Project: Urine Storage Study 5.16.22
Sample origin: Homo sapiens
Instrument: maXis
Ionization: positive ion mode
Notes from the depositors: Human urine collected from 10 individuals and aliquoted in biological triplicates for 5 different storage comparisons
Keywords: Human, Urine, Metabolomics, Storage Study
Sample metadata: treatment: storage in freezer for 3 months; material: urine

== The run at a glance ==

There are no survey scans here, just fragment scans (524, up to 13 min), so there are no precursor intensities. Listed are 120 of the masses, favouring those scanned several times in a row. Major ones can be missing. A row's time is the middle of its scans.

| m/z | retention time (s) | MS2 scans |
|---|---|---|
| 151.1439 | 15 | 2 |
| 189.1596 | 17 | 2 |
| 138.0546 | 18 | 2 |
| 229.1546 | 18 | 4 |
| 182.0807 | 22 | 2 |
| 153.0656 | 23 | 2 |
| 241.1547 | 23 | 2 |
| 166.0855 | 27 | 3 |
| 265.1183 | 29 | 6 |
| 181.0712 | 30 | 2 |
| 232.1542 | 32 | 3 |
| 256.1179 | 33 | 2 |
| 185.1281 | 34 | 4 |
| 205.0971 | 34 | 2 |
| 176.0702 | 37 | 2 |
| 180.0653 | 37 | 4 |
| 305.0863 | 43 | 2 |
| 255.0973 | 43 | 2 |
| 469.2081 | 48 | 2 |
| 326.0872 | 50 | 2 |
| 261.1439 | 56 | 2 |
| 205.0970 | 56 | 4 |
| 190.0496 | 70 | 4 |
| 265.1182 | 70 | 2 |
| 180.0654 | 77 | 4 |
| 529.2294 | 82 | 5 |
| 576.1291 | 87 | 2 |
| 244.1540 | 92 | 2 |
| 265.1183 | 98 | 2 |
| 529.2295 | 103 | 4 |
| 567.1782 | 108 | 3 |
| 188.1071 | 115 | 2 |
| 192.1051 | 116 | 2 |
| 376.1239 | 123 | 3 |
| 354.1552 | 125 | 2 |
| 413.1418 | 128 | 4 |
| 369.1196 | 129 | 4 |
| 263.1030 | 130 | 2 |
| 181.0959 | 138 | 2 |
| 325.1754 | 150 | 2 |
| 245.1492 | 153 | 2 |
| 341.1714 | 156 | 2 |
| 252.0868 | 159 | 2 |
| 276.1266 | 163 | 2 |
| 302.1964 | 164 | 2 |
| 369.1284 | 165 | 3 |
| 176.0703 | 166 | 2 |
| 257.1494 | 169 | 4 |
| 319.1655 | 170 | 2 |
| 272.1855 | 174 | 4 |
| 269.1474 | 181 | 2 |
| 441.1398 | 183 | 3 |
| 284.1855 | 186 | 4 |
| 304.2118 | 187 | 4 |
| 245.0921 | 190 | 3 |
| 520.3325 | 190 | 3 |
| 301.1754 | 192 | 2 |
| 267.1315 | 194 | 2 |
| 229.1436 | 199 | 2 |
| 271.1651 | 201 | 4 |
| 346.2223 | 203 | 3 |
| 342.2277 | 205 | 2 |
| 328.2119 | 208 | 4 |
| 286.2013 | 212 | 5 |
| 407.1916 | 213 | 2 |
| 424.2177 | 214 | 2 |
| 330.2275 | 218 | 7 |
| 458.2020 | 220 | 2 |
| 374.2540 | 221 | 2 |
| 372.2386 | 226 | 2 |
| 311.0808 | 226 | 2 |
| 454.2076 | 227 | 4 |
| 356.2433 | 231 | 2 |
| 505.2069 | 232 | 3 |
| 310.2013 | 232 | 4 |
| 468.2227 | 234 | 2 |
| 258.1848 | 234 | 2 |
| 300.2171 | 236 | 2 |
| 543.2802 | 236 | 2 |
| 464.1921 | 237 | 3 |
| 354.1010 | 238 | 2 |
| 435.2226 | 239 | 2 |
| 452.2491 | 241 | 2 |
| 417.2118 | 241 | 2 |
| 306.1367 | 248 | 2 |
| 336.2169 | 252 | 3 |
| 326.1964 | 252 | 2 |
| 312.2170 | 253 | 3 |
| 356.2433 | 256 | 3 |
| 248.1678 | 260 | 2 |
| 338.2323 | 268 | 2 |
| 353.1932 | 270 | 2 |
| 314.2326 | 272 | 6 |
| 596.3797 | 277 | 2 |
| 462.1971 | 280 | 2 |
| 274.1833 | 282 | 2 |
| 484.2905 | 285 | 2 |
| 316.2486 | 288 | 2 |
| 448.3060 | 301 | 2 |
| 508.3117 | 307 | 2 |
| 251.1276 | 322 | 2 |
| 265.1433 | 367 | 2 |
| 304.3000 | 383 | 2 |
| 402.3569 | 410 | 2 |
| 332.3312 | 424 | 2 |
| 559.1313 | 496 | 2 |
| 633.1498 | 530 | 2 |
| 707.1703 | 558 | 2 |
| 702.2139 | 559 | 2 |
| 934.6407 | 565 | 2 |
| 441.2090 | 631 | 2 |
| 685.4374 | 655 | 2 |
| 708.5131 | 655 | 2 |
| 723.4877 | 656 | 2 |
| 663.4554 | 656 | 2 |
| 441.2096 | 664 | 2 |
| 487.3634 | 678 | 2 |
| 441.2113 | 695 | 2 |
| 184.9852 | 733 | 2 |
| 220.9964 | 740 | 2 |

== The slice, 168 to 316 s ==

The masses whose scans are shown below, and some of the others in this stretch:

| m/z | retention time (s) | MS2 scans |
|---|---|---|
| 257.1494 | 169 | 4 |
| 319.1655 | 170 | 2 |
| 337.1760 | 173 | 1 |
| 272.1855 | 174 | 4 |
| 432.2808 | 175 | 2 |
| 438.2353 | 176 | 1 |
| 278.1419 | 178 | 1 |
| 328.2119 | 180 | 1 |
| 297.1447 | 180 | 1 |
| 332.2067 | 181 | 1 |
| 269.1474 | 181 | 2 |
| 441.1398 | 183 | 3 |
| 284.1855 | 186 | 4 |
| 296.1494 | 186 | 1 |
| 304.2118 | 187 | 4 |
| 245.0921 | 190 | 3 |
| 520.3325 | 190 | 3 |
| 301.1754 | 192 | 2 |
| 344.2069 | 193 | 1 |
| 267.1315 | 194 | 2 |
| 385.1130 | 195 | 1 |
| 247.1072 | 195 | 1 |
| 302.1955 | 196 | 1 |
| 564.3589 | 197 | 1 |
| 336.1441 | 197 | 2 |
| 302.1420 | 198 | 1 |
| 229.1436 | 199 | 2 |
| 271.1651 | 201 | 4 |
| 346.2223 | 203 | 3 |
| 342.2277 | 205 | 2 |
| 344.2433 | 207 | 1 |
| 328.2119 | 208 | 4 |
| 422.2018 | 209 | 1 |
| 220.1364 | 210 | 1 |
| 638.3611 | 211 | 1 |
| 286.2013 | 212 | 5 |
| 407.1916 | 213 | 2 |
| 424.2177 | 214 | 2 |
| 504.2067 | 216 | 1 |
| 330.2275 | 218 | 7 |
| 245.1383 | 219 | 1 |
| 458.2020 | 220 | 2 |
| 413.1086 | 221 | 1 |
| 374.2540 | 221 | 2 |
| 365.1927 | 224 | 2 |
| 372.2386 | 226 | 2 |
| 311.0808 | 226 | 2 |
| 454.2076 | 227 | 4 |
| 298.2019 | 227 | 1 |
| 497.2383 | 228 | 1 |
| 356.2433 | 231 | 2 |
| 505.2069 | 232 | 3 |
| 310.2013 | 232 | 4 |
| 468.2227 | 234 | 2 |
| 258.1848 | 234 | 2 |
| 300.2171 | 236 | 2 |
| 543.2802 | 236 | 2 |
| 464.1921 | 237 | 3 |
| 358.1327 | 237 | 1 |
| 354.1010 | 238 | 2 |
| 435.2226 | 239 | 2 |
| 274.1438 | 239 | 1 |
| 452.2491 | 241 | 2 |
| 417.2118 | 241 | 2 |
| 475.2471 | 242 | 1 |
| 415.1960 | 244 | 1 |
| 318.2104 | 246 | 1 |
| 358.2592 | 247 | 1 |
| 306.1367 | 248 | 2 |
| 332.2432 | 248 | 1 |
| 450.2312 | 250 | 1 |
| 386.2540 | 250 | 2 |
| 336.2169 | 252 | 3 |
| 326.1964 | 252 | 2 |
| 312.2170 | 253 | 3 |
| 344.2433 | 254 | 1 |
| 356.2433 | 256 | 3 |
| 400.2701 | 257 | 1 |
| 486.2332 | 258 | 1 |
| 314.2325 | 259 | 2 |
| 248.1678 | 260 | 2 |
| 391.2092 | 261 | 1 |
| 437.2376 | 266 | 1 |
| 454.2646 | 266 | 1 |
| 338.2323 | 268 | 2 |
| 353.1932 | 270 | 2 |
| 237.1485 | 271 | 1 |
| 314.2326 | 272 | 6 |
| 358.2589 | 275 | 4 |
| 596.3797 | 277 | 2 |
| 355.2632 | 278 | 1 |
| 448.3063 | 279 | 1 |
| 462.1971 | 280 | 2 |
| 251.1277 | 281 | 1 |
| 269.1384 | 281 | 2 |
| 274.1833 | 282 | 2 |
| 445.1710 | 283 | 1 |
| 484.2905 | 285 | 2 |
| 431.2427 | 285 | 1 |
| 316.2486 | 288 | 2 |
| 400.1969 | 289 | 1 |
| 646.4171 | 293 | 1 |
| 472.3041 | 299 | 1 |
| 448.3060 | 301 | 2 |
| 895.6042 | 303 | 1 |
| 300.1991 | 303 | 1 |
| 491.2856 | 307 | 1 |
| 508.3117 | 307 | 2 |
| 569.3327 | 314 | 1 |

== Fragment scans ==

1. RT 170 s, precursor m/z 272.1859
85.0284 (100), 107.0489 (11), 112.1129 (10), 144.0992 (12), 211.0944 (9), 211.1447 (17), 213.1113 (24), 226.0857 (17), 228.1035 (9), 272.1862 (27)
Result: Tentative composition C14H26NO4+. Class: Fatty Acyls.
Assigned peaks:
272.1862 precursor
213.1113 C11H17O4+
112.1129 C7H14N+
107.0489 C7H7O+
85.0284 C4H5O2+

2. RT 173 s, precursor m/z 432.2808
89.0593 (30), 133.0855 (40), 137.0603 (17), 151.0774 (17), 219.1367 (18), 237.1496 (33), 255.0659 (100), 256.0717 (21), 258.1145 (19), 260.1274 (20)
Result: The ion is C18H42NO10+.

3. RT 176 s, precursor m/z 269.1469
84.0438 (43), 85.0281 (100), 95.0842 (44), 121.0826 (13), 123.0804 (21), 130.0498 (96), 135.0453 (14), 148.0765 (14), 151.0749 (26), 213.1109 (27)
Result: Small ions: 130.0498 C5H8NO3+, 85.0281 C4H5O2+, 84.0438 C4H6NO+. Commonly read as 84.0438 (glutamate or glutamine fragment), though other structures fit. No confident formula. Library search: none.

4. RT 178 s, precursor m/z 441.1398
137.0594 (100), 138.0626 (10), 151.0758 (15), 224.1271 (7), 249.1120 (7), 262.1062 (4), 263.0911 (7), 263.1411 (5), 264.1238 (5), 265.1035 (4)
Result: Small ions: 151.0758 C9H11O2+. Candidate ion formulas, none certain: C17H27N2NaO8P+ 0.13. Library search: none.

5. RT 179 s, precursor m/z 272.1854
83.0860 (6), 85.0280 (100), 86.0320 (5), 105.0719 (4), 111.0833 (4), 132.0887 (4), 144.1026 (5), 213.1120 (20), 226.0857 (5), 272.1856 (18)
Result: CAR 7:1, C14H25NO4, [M+H]+; acylcarnitine by its class-specific fragments.
Assigned peaks:
272.1856 precursor
213.1120 C11H17O4+
144.1026 C7H14NO2+
85.0280 C4H5O2+
83.0860 C6H11+

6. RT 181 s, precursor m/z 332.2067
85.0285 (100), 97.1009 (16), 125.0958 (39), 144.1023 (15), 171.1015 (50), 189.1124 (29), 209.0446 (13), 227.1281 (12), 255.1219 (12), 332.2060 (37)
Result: Fragments are those of a acylcarnitine. Mass fits CAR 9:1;O2, C16H29NO6, as [M+H]+.
Assigned peaks:
332.2060 precursor
255.1219 C13H19O5+
227.1281 C12H19O4+
189.1124 C9H17O4+
171.1015 C9H15O3+
144.1023 C7H14NO2+
125.0958 C8H13O+
97.1009 C7H13+
85.0285 C4H5O2+

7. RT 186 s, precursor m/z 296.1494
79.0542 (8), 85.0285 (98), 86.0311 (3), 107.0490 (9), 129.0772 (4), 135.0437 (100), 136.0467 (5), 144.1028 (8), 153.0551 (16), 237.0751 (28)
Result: The ion is C15H22NO5+.
Assigned peaks:
237.0751 C12H13O5+
153.0551 C8H9O3+
135.0437 C8H7O2+
107.0490 C7H7O+
85.0285 C4H5O2+
79.0542 C6H7+

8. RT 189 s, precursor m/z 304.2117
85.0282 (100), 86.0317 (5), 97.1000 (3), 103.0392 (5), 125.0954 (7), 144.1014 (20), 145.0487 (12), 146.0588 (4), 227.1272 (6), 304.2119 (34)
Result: [M+H]+ of CAR 8:0;O, C15H29NO5 (rule-based lipid annotation).
Assigned peaks:
304.2119 precursor
227.1272 C12H19O4+
145.0487 C6H9O4+
144.1014 C7H14NO2+
125.0954 C8H13O+
103.0392 C4H7O3+
85.0282 C4H5O2+

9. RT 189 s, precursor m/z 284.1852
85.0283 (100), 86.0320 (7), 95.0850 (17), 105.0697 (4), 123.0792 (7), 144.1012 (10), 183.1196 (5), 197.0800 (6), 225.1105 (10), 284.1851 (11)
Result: [M+H]+ of CAR 8:2, C15H25NO4 (rule-based lipid annotation).
Assigned peaks:
284.1851 precursor
225.1105 C12H17O4+
197.0800 C10H13O4+
144.1012 C7H14NO2+
123.0792 C8H11O+
95.0850 C7H11+
85.0283 C4H5O2+

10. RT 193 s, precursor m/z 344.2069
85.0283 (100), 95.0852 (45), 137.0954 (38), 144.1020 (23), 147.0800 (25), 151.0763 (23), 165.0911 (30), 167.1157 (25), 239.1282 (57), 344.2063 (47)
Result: [M+H]+ of CAR 10:2;O2, C17H29NO6 (rule-based lipid annotation).
Assigned peaks:
344.2063 precursor
239.1282 C13H19O4+
165.0911 C10H13O2+
147.0800 C10H11O+
144.1020 C7H14NO2+
137.0954 C9H13O+
95.0852 C7H11+
85.0283 C4H5O2+

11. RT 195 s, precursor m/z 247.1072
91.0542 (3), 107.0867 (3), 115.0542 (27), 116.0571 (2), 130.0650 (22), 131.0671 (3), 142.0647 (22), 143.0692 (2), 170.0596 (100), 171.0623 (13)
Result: The ion is C13H15N2O3+.
Assigned peaks:
170.0596 C11H8NO+
142.0647 C10H8N+
130.0650 C9H8N+
115.0542 C9H7+

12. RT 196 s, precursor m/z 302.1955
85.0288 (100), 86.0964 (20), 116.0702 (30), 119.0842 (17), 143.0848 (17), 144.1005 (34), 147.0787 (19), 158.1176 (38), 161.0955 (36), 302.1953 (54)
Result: Level 3: CAR 8:1;O | C15H27NO5 | [M+H]+. The places of the oxygens and of any double bond are not determined.
Assigned peaks:
302.1953 precursor
161.0955 C11H13O+
158.1176 C8H16NO2+
143.0848 C11H11+
119.0842 C9H11+
116.0702 C5H10NO2+
86.0964 C5H12N+
85.0288 C4H5O2+

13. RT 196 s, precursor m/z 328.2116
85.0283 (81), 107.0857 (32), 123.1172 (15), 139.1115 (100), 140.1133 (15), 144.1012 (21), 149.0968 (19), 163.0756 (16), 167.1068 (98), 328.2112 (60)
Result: Fragments are those of a acylcarnitine. Mass fits CAR 10:2;O, C17H29NO5, as [M+H]+.
Assigned peaks:
328.2112 precursor
167.1068 C10H15O2+
163.0756 C10H11O2+
149.0968 C10H13O+
144.1012 C7H14NO2+
139.1115 C9H15O+
123.1172 C9H15+
107.0857 C8H11+
85.0283 C4H5O2+

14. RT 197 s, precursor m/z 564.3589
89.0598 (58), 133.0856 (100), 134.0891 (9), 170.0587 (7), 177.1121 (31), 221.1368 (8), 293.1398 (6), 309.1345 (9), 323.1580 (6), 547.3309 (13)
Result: Tentative: dodecaethylene glycol (C24H50O13, [M+NH4]+), OCCOCCOCCOCCOCCOCCOCCOCCOCCOCCOCCOCCO, or a close isomer. Compound class: Organic oxygen compounds > Organooxygen compounds.
Assigned peaks:
547.3309 C24H51O13+
221.1368 C10H21O5+
177.1121 C8H17O4+
133.0856 C6H13O3+
89.0598 C4H9O2+

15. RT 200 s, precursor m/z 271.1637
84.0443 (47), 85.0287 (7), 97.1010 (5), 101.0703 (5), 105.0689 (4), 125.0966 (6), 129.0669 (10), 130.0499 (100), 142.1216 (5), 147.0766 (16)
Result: Ion C13H23N2O4+, likely [M+H]+ of C13H22N2O4; structure open. Class: Carboxylic acids and derivatives.
Assigned peaks:
147.0766 C5H11N2O3+
142.1216 C8H16NO+
130.0499 C5H8NO3+
125.0966 C8H13O+
101.0703 C4H9N2O+
97.1010 C7H13+
85.0287 C4H5O2+
84.0443 C4H6NO+

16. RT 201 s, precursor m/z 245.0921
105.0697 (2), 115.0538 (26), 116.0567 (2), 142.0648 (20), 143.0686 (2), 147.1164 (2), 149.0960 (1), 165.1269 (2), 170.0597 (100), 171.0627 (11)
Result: Ion C13H13N2O3+, likely [M+H]+ of C13H12N2O3; structure open. Class: Carboxylic acids and derivatives.
Assigned peaks:
170.0597 C11H8NO+
142.0648 C10H8N+
115.0538 C9H7+

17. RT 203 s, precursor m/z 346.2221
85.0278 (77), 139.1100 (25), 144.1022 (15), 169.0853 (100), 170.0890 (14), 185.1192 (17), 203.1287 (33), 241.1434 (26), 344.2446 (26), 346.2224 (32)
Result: Lipid: CAR 10:1;O2 (C17H31NO6, [M+H]+). Only the carbons, unsaturation and extra oxygens of the chain are known.
Assigned peaks:
346.2224 precursor
241.1434 C13H21O4+
185.1192 C13H15N+•
169.0853 C9H13O3+
144.1022 C7H14NO2+
85.0278 C4H5O2+

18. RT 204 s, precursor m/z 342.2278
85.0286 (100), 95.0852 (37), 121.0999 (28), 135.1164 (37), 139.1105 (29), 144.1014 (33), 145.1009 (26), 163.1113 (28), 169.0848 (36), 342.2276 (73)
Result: [M+H]+ of CAR 11:2;O, C18H31NO5 (rule-based lipid annotation).
Assigned peaks:
342.2276 precursor
169.0848 C9H13O3+
163.1113 C11H15O+
145.1009 C11H13+
144.1014 C7H14NO2+
139.1105 C9H15O+
135.1164 C10H15+
121.0999 C9H13+
95.0852 C7H11+
85.0286 C4H5O2+

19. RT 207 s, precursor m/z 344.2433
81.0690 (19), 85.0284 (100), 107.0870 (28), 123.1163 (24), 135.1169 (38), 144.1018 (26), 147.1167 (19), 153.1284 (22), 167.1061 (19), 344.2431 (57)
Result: Fragments are those of a acylcarnitine. Mass fits CAR 11:1;O, C18H33NO5, as [M+H]+.
Assigned peaks:
344.2431 precursor
167.1061 C10H15O2+
147.1167 C11H15+
144.1018 C7H14NO2+
135.1169 C10H15+
123.1163 C9H15+
85.0284 C4H5O2+
81.0690 C6H9+

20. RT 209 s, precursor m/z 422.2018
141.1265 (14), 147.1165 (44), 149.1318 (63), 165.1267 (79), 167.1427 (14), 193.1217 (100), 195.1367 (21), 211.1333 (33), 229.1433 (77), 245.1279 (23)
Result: Ion C18H32NO10+, likely [M+NH4]+ of C18H28O10; structure open.
Assigned peaks:
229.1433 C12H21O4+
211.1333 C12H19O3+
195.1367 C12H19O2+
193.1217 C12H17O2+
167.1427 C11H19O+
165.1267 C11H17O+
149.1318 C11H17+
147.1165 C11H15+
141.1265 C9H17O+

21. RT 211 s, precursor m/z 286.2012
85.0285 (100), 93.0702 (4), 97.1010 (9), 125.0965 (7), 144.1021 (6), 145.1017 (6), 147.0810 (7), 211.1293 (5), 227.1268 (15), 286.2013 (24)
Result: Lipid: CAR 8:1 (C15H27NO4, [M+H]+).
Assigned peaks:
286.2013 precursor
227.1268 C12H19O4+
147.0810 C10H11O+
145.1017 C11H13+
144.1021 C7H14NO2+
125.0965 C8H13O+
97.1010 C7H13+
85.0285 C4H5O2+

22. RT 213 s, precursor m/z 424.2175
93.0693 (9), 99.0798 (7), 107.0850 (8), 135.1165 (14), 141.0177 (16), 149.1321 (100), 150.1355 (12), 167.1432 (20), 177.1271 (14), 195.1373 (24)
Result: Ion C18H34NO10+, likely [M+NH4]+ of C18H30O10; structure open.
Assigned peaks:
195.1373 C12H19O2+
177.1271 C12H17O+
167.1432 C11H19O+
149.1321 C11H17+
141.0177 C6H5O4+
135.1165 C10H15+
107.0850 C8H11+
99.0798 C6H11O+
93.0693 C7H9+

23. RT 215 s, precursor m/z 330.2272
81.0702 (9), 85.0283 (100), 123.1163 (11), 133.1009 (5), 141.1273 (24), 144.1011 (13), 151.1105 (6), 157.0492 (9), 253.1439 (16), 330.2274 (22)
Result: Level 3: CAR 10:1;O | C17H31NO5 | [M+H]+.
Assigned peaks:
330.2274 precursor
253.1439 C14H21O4+
157.0492 C7H9O4+
151.1105 C10H15O+
144.1011 C7H14NO2+
141.1273 C9H17O+
133.1009 C10H13+
123.1163 C9H15+
85.0283 C4H5O2+
81.0702 C6H9+

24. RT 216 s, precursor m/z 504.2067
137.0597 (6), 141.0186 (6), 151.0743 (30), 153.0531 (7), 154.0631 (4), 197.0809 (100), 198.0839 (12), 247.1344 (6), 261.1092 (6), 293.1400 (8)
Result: Ion C22H34NO12+, likely [M+NH4]+ of C22H30O12; structure open.
Assigned peaks:
197.0809 C10H13O4+
151.0743 C9H11O2+
141.0186 C6H5O4+
137.0597 C8H9O2+

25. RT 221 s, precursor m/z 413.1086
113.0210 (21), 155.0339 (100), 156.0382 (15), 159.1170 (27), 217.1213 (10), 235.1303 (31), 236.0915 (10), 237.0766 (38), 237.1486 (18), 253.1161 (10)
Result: Tentative composition C18H21O11+.
Assigned peaks:
237.0766 C12H13O5+
217.1213 C14H17O2+
159.1170 C12H15+
155.0339 C7H7O4+

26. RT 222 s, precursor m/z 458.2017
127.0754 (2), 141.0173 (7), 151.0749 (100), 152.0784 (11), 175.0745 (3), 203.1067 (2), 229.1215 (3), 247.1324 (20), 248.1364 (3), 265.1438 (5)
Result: Ion C21H32NO10+, likely [M+NH4]+ of C21H28O10; structure open. Class: Organooxygen compounds.
Assigned peaks:
265.1438 C15H21O4+
247.1324 C15H19O3+
151.0749 C9H11O2+
141.0173 C6H5O4+
Possible structures for C21H28O10 [M+NH4]+ (probability):
gamma-CEHC glucuronide, Cc1c(OC2OC(C(=O)O)C(O)C(O)C2O)cc2c(c1C)OC(C)(CCC(=O)O)CC2 (0.45)
other (0.55)

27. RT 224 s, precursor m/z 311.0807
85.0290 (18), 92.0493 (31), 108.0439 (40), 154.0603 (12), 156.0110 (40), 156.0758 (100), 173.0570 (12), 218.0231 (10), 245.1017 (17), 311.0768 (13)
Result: Level 3: C12H14N4O4S | [M+H]+ | Sulfadimethoxine or isomer | COc1cc(NS(=O)(=O)c2ccc(N)cc2)nc(OC)n1 Alternative with the same formula: Sulfadoxine (COc1ncnc(NS(=O)(=O)c2ccc(N)cc2)c1OC). Compound class: Benzenoids / Benzene and substituted derivatives.
Assigned peaks:
311.0768 precursor
245.1017 C12H13N4O2+
218.0231 C6H8N3O4S+
173.0570 C9H7N3O+•
156.0758 C6H10N3O2+
156.0110 C6H6NO2S+
154.0603 C6H8N3O2+
108.0439 C6H6NO+
92.0493 C6H6N+

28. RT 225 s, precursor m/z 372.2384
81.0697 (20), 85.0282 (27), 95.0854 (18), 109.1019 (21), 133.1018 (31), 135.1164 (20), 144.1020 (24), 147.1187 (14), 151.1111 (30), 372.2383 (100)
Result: acylcarnitine; CAR 12:2;O2; C19H33NO6; [M+H]+.
Assigned peaks:
372.2383 precursor
151.1111 C10H15O+
144.1020 C7H14NO2+
135.1164 C10H15+
133.1018 C10H13+
109.1019 C8H13+
95.0854 C7H11+
85.0282 C4H5O2+
81.0697 C6H9+

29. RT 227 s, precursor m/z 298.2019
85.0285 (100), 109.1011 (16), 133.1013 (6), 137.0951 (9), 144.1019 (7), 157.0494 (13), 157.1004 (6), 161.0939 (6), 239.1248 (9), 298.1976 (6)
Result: The ion is C16H28NO4+. Class: Fatty Acyls.
Assigned peaks:
298.1976 precursor
157.1004 C12H13+
157.0494 C7H9O4+
144.1019 C7H14NO2+
137.0951 C9H13O+
133.1013 C10H13+
109.1011 C8H13+
85.0285 C4H5O2+

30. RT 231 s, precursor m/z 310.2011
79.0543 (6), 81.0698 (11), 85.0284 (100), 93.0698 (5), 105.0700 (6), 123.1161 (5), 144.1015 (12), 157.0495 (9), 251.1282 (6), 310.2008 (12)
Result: [M+H]+ of CAR 10:3, C17H27NO4 (rule-based lipid annotation).
Assigned peaks:
310.2008 precursor
251.1282 C14H19O4+
157.0495 C7H9O4+
144.1015 C7H14NO2+
123.1161 C9H15+
105.0700 C8H9+
93.0698 C7H9+
85.0284 C4H5O2+
81.0698 C6H9+
79.0543 C6H7+

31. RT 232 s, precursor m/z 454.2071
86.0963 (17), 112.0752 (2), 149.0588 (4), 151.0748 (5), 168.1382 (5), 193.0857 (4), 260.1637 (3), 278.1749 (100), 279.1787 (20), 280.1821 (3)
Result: Ion C22H32NO9+, likely [M+H]+ of C22H31NO9; structure open. Class: Organooxygen compounds.
Assigned peaks:
278.1749 C16H24NO3+
168.1382 C10H18NO+
151.0748 C9H11O2+
149.0588 C9H9O2+
86.0963 C5H12N+
Possible structures for C22H31NO9 [M+H]+ (probability):
O=C(O)C1OC(Oc2cc(CCCCC(=O)N3CCCCC3)ccc2O)C(O)C(O)C1O (in silico) (0.12)
O=C(O)C1OC(Oc2ccc(CCCCC(=O)N3CCCCC3)cc2O)C(O)C(O)C1O (in silico) (0.10)
other (0.78)

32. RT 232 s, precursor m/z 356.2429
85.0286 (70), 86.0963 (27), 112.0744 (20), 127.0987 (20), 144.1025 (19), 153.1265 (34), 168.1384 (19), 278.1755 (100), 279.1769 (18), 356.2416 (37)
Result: Fragments are those of a acylcarnitine. Mass fits CAR 12:2;O, C19H33NO5, as [M+H]+.
Assigned peaks:
356.2416 precursor
278.1755 C16H24NO3+
168.1384 C10H18NO+
153.1265 C10H17O+
144.1025 C7H14NO2+
112.0744 C6H10NO+
86.0963 C5H12N+
85.0286 C4H5O2+

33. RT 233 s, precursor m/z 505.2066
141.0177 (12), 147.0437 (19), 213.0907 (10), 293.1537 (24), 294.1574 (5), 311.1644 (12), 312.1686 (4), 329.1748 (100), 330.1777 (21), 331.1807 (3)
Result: Ion C26H33O10+, likely [M+H]+ of C26H32O10; structure open.
Assigned peaks:
329.1748 C20H25O4+
311.1644 C20H23O3+
293.1537 C20H21O2+
213.0907 C14H13O2+
147.0437 C9H7O2+
141.0177 C6H5O4+

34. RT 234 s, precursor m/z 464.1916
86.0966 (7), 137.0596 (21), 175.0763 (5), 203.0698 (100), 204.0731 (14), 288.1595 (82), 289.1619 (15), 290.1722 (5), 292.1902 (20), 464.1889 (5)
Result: Ion C23H30NO9+, likely [M+H]+ of C23H29NO9; structure open. Class: Organooxygen compounds.
Assigned peaks:
464.1889 precursor
292.1902 C17H26NO3+
288.1595 C17H22NO3+
203.0698 C12H11O3+
137.0596 C8H9O2+
86.0966 C5H12N+
Possible structures for C23H29NO9 [M+H]+ (probability):
COc1cc(C=CC=CC(=O)N2CCCCC2)ccc1OC1OC(C(=O)O)C(O)C(O)C1O (in silico) (0.22)
other (0.78)

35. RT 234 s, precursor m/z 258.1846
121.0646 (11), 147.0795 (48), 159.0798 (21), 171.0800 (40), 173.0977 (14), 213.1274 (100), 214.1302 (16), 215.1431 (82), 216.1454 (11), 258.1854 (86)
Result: The ion is C17H24NO+. Class: Morphinans.
Assigned peaks:
258.1854 precursor
215.1431 C15H19O+
213.1274 C15H17O+
171.0800 C12H11O+
159.0798 C11H11O+
147.0795 C10H11O+
121.0646 C8H9O+

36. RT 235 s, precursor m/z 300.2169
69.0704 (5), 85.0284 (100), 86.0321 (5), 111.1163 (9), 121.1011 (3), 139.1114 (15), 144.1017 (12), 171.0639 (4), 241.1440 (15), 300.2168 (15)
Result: CAR 9:1, C16H29NO4, [M+H]+; acylcarnitine by its class-specific fragments.
Assigned peaks:
300.2168 precursor
241.1440 C13H21O4+
171.0639 C8H11O4+
144.1017 C7H14NO2+
139.1114 C9H15O+
111.1163 C8H15+
85.0284 C4H5O2+
69.0704 C5H9+

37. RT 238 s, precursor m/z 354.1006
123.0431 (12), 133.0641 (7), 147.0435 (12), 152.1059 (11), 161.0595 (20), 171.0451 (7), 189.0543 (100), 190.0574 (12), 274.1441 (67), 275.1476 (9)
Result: Ion C16H20NO6S+, likely [M+H]+ of C16H19NO6S; structure open.
Assigned peaks:
274.1441 C16H20NO3+
189.0543 C11H9O3+
161.0595 C10H9O2+
152.1059 C9H14NO+
147.0435 C9H7O2+
133.0641 C9H9O+
123.0431 C7H7O2+
Possible structures for C16H19NO6S [M+H]+ (probability):
O=C(C=CC=Cc1ccc(O)c(OS(=O)(=O)O)c1)N1CCCCC1 (in silico) (0.08)
O=C(C=CC=Cc1ccc(OS(=O)(=O)O)c(O)c1)N1CCCCC1 (in silico) (0.07)
other (0.85)

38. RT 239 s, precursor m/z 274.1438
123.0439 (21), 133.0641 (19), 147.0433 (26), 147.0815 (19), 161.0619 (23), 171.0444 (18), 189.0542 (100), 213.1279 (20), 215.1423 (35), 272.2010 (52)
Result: The ion is C16H20NO3+.
Assigned peaks:
215.1423 C15H19O+
213.1279 C15H17O+
189.0542 C11H9O3+
171.0444 C11H7O2+
147.0433 C9H7O2+
133.0641 C9H9O+
123.0439 C7H7O2+

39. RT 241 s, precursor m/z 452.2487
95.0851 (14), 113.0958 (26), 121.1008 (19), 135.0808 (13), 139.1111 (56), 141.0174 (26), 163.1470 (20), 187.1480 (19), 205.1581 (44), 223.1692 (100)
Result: Ion C20H38NO10+, likely [M+NH4]+ of C20H34O10; structure open.
Assigned peaks:
223.1692 C14H23O2+
205.1581 C14H21O+
187.1480 C14H19+
163.1470 C12H19+
141.0174 C6H5O4+
139.1111 C9H15O+
135.0808 C9H11O+
121.1008 C9H13+
113.0958 C7H13O+
95.0851 C7H11+

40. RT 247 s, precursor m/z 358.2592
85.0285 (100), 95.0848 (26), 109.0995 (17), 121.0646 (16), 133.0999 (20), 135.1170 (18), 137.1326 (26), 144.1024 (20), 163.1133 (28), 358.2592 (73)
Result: Lipid: CAR 12:1;O (C19H35NO5, [M+H]+). The places of the oxygens and of any double bond are not determined.
Assigned peaks:
358.2592 precursor
144.1024 C7H14NO2+
137.1326 C10H17+
135.1170 C10H15+
133.0999 C10H13+
121.0646 C8H9O+
95.0848 C7H11+
85.0285 C4H5O2+

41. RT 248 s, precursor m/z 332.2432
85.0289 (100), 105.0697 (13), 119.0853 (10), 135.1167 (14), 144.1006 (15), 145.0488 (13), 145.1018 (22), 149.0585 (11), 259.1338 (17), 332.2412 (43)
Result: Lipid: CAR 10:0;O (C17H33NO5, [M+H]+).
Assigned peaks:
332.2412 precursor
149.0585 C9H9O2+
145.1018 C11H13+
145.0488 C6H9O4+
144.1006 C7H14NO2+
135.1167 C10H15+
119.0853 C9H11+
105.0697 C8H9+
85.0289 C4H5O2+

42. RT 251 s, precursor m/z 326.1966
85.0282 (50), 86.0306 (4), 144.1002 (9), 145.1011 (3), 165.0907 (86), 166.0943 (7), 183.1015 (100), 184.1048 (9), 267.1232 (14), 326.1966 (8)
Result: [M+H]+ of CAR 10:3;O, C17H27NO5 (rule-based lipid annotation). The places of the oxygens and of any double bond are not determined.
Assigned peaks:
326.1966 precursor
267.1232 C14H19O5+
183.1015 C10H15O3+
165.0907 C10H13O2+
85.0282 C4H5O2+

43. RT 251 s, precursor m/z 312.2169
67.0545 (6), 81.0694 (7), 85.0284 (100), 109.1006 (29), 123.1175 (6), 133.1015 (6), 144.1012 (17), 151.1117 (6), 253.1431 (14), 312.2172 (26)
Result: acylcarnitine; CAR 10:2; C17H29NO4; [M+H]+.
Assigned peaks:
312.2172 precursor
253.1431 C14H21O4+
151.1117 C10H15O+
144.1012 C7H14NO2+
133.1015 C10H13+
123.1175 C9H15+
109.1006 C8H13+
85.0284 C4H5O2+
81.0694 C6H9+
67.0545 C5H7+

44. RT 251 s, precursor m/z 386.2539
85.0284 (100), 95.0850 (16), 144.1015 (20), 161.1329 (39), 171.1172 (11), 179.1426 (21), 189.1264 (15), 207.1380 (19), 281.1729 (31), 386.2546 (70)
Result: CAR 13:2;O2, C20H35NO6, [M+H]+; acylcarnitine by its class-specific fragments. Only the carbons, unsaturation and extra oxygens of the chain are known.
Assigned peaks:
386.2546 precursor
281.1729 C16H25O4+
207.1380 C13H19O2+
189.1264 C13H17O+
179.1426 C12H19O+
171.1172 C13H15+
161.1329 C12H17+
144.1015 C7H14NO2+
95.0850 C7H11+
85.0284 C4H5O2+

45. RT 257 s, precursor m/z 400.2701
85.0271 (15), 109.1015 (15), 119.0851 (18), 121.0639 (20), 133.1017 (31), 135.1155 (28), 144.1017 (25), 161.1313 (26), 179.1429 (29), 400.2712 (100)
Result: Level 3: CAR 14:2;O2 | C21H37NO6 | [M+H]+. Only the carbons, unsaturation and extra oxygens of the chain are known.
Assigned peaks:
400.2712 precursor
179.1429 C12H19O+
161.1313 C12H17+
144.1017 C7H14NO2+
135.1155 C10H15+
133.1017 C10H13+
121.0639 C8H9O+
119.0851 C9H11+
109.1015 C8H13+

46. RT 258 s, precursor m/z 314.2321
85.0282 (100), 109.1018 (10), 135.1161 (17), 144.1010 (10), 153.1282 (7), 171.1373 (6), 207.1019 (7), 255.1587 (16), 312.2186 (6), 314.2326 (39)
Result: Fragments are those of a acylcarnitine. Mass fits CAR 10:1, C17H31NO4, as [M+H]+.
Assigned peaks:
314.2326 precursor
255.1587 C14H23O4+
171.1373 C10H19O2+
144.1010 C7H14NO2+
135.1161 C10H15+
109.1018 C8H13+
85.0282 C4H5O2+

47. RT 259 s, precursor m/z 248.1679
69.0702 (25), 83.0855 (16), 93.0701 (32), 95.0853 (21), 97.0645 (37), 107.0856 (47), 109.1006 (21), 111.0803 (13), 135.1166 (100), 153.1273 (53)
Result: The ion is C12H26NO2S+. Another ion of the same compound would help confirm this.
Assigned peaks:
153.1273 C10H17O+
135.1166 C10H15+
111.0803 C7H11O+
109.1006 C8H13+
107.0856 C8H11+
97.0645 C6H9O+
95.0853 C7H11+
93.0701 C7H9+
83.0855 C6H11+
69.0702 C5H9+

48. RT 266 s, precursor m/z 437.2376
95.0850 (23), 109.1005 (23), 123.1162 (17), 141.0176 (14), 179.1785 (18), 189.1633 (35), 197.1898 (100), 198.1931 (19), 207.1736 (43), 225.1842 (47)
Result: Ion C20H37O10+, likely [M+H]+ of C20H36O10; structure open. Class: Fatty Acyls.
Assigned peaks:
225.1842 C14H25O2+
207.1736 C14H23O+
197.1898 C13H25O+
189.1633 C14H21+
179.1785 C13H23+
141.0176 C6H5O4+
123.1162 C9H15+
109.1005 C8H13+
95.0850 C7H11+

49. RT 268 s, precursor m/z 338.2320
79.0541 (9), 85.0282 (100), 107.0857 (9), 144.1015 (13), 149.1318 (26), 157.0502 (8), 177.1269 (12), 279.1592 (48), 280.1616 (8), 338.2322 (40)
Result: Level 3: CAR 12:3 | C19H31NO4 | [M+H]+.
Assigned peaks:
338.2322 precursor
279.1592 C16H23O4+
177.1269 C12H17O+
157.0502 C7H9O4+
149.1318 C11H17+
144.1015 C7H14NO2+
107.0857 C8H11+
85.0282 C4H5O2+
79.0541 C6H7+

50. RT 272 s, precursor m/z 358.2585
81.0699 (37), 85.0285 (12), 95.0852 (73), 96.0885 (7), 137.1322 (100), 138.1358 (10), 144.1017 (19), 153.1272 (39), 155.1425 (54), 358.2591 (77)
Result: Ion C19H36NO5+, likely [M+H]+ of C19H35NO5; structure open.
Assigned peaks:
358.2591 precursor
155.1425 C10H19O+
153.1272 C10H17O+
144.1017 C7H14NO2+
137.1322 C10H17+
95.0852 C7H11+
85.0285 C4H5O2+
81.0699 C6H9+

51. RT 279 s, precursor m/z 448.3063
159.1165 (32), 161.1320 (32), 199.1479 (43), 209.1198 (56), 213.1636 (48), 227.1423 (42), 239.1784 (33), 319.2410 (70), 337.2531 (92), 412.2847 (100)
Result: The ion is C26H42NO5+. Class: Steroids and steroid derivatives.
Assigned peaks:
412.2847 C26H38NO3+
337.2531 C24H33O+
319.2410 C24H31+
239.1784 C18H23+
227.1423 C16H19O+
213.1636 C16H21+
209.1198 C15H15N+•
199.1479 C15H19+
161.1320 C12H17+
159.1165 C12H15+

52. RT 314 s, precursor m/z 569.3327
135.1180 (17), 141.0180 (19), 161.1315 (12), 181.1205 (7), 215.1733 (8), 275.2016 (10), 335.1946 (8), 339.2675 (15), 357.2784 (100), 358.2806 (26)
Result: Tentative composition C30H49O10+. Another ion of the same compound would help confirm this.
Assigned peaks:
357.2784 C24H37O2+
339.2675 C24H35O+
275.2016 C18H27O2+
161.1315 C12H17+
141.0180 C6H5O4+

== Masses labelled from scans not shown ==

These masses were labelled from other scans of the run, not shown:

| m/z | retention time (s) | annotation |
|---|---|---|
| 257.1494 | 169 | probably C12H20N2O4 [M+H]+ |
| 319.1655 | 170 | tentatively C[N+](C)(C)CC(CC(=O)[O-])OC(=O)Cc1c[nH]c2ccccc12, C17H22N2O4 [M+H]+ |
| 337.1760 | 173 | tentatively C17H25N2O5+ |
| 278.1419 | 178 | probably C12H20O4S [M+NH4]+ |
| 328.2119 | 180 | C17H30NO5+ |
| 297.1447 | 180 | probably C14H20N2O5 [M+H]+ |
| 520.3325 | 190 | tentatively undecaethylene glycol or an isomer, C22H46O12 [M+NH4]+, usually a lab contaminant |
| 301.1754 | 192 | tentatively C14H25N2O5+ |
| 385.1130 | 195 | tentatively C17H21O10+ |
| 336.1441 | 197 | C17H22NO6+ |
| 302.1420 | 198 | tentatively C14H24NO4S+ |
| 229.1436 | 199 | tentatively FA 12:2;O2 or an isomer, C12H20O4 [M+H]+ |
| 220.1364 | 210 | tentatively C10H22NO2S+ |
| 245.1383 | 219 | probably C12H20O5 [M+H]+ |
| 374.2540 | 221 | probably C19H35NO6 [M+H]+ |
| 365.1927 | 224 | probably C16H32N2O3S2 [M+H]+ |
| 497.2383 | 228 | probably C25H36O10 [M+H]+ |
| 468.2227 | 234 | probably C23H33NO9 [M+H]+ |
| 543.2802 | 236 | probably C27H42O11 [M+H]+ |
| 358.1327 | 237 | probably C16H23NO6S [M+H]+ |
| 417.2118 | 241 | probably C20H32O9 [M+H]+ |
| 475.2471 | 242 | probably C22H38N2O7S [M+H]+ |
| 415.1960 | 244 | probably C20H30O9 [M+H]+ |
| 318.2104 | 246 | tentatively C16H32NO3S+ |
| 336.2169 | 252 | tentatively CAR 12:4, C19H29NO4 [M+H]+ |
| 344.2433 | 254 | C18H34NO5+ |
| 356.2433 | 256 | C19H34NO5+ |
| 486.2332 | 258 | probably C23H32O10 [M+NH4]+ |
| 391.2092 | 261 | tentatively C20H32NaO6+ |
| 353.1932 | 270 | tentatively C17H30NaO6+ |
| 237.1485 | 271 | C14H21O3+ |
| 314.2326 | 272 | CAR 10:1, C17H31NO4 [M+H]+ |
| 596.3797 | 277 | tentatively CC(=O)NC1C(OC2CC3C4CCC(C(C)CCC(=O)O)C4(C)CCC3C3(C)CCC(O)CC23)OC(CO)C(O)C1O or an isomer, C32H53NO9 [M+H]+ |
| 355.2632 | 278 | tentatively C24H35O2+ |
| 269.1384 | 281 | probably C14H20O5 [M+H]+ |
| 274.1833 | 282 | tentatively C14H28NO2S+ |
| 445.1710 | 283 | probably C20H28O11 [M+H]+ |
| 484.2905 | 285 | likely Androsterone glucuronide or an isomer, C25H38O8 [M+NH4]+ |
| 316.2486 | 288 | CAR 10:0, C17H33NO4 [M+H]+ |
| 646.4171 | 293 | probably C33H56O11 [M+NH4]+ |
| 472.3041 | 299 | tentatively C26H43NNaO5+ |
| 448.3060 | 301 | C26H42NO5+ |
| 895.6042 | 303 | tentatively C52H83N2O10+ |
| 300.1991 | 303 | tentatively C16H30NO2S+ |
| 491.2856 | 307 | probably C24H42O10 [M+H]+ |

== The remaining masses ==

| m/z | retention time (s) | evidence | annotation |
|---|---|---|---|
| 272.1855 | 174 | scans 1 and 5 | CAR 7:1, C14H25NO4 [M+H]+ |
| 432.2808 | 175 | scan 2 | probably C18H42NO10+ |
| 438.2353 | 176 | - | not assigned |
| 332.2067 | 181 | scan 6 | CAR 9:1;O2, C16H29NO6 [M+H]+ |
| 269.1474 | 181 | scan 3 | not assigned |
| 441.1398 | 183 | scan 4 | not assigned |
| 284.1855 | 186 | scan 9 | CAR 8:2, C15H25NO4 [M+H]+ |
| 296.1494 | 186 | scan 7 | C15H22NO5+ |
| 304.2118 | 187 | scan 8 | CAR 8:0;O, C15H29NO5 [M+H]+ |
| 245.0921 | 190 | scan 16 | probably C13H12N2O3 [M+H]+ |
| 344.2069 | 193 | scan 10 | CAR 10:2;O2, C17H29NO6 [M+H]+ |
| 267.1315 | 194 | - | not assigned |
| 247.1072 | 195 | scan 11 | C13H15N2O3+ |
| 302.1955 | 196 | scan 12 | CAR 8:1;O, C15H27NO5 [M+H]+ |
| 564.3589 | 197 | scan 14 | tentatively dodecaethylene glycol or an isomer, C24H50O13 [M+NH4]+, usually a lab contaminant |
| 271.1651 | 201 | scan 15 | probably C13H22N2O4 [M+H]+ |
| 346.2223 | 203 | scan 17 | CAR 10:1;O2, C17H31NO6 [M+H]+ |
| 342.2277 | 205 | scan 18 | CAR 11:2;O, C18H31NO5 [M+H]+ |
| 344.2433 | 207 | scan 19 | CAR 11:1;O, C18H33NO5 [M+H]+ |
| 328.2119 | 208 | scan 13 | CAR 10:2;O, C17H29NO5 [M+H]+ |
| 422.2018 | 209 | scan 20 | probably C18H28O10 [M+NH4]+ |
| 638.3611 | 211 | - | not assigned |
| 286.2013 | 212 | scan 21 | CAR 8:1, C15H27NO4 [M+H]+ |
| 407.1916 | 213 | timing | probably [M+H]+ of the molecule that gives 424.2177 (C18H30O10) |
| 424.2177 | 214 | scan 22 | probably C18H30O10 [M+NH4]+ |
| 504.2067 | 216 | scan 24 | probably C22H30O12 [M+NH4]+ |
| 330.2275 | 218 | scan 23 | CAR 10:1;O, C17H31NO5 [M+H]+ |
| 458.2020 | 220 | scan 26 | probably C21H28O10 [M+NH4]+ |
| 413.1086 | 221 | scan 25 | tentatively C18H21O11+ |
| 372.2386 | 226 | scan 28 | CAR 12:2;O2, C19H33NO6 [M+H]+ |
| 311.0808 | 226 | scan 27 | tentatively Sulfadimethoxine or an isomer, C12H14N4O4S [M+H]+, often an added standard |
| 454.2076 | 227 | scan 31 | probably C22H31NO9 [M+H]+ |
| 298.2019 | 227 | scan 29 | C16H28NO4+ |
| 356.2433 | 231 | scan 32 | CAR 12:2;O, C19H33NO5 [M+H]+ |
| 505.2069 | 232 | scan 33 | probably C26H32O10 [M+H]+ |
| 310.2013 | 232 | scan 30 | CAR 10:3, C17H27NO4 [M+H]+ |
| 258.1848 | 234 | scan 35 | C17H24NO+ |
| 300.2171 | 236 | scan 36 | CAR 9:1, C16H29NO4 [M+H]+ |
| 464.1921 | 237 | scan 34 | probably C23H29NO9 [M+H]+ |
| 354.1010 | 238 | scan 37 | probably C16H19NO6S [M+H]+ |
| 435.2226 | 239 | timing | probably [M+H]+ of the molecule that gives 452.2491 (C20H34O10) |
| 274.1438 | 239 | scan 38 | C16H20NO3+ |
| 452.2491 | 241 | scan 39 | probably C20H34O10 [M+NH4]+ |
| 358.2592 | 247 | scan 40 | CAR 12:1;O, C19H35NO5 [M+H]+ |
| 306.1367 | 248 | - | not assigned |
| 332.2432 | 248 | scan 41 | CAR 10:0;O, C17H33NO5 [M+H]+ |
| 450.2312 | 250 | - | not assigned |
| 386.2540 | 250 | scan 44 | CAR 13:2;O2, C20H35NO6 [M+H]+ |
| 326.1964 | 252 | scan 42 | CAR 10:3;O, C17H27NO5 [M+H]+ |
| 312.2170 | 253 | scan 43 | CAR 10:2, C17H29NO4 [M+H]+ |
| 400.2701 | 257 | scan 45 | CAR 14:2;O2, C21H37NO6 [M+H]+ |
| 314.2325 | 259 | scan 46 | CAR 10:1, C17H31NO4 [M+H]+ |
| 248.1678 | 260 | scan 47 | probably C12H26NO2S+ |
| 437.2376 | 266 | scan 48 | probably C20H36O10 [M+H]+ |
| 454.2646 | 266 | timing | probably [M+NH4]+ of the molecule that gives 437.2376 (C20H36O10) |
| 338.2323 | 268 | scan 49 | CAR 12:3, C19H31NO4 [M+H]+ |
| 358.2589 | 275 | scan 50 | probably C19H35NO5 [M+H]+ |
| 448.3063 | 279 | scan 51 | C26H42NO5+ |
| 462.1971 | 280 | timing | probably [M+NH4]+ of the molecule that gives 445.1710 (C20H28O11) |
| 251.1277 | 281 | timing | probably [M+H-H2O]+ of the molecule that gives 269.1384 (C14H20O5) |
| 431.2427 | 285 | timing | probably [M+H-2H2O]+ of the molecule that gives 484.2905 (likely Androsterone glucuronide or an isomer) |
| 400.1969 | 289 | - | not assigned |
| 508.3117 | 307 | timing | probably [M+NH4]+ of the molecule that gives 491.2856 (C24H42O10) |
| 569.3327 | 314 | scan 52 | tentatively C30H49O10+ |

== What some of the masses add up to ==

- At 214 s, 2 masses probably come from one molecule, C18H30O10: 424.2177 [M+NH4]+ and 407.1916 [M+H]+.
- At 241 s, 2 masses probably come from one molecule, C20H34O10: 452.2491 [M+NH4]+ and 435.2226 [M+H]+.
- At 266 s, 2 masses probably come from one molecule, C20H36O10: 437.2376 [M+H]+ and 454.2646 [M+NH4]+.
- At 281 s, 2 masses probably come from one molecule, C14H20O5: 269.1384 [M+H]+ and 251.1277 [M+H-H2O]+.
- At 283 s, 2 masses probably come from one molecule, C20H28O11: 445.1710 [M+H]+ and 462.1971 [M+NH4]+.
- At 285 s, 2 masses probably come from one molecule, likely Androsterone glucuronide or an isomer (C25H38O8): 484.2905 [M+NH4]+ and 431.2427 [M+H-2H2O]+.
- At 307 s, 2 masses probably come from one molecule, C24H42O10: 491.2856 [M+H]+ and 508.3117 [M+NH4]+.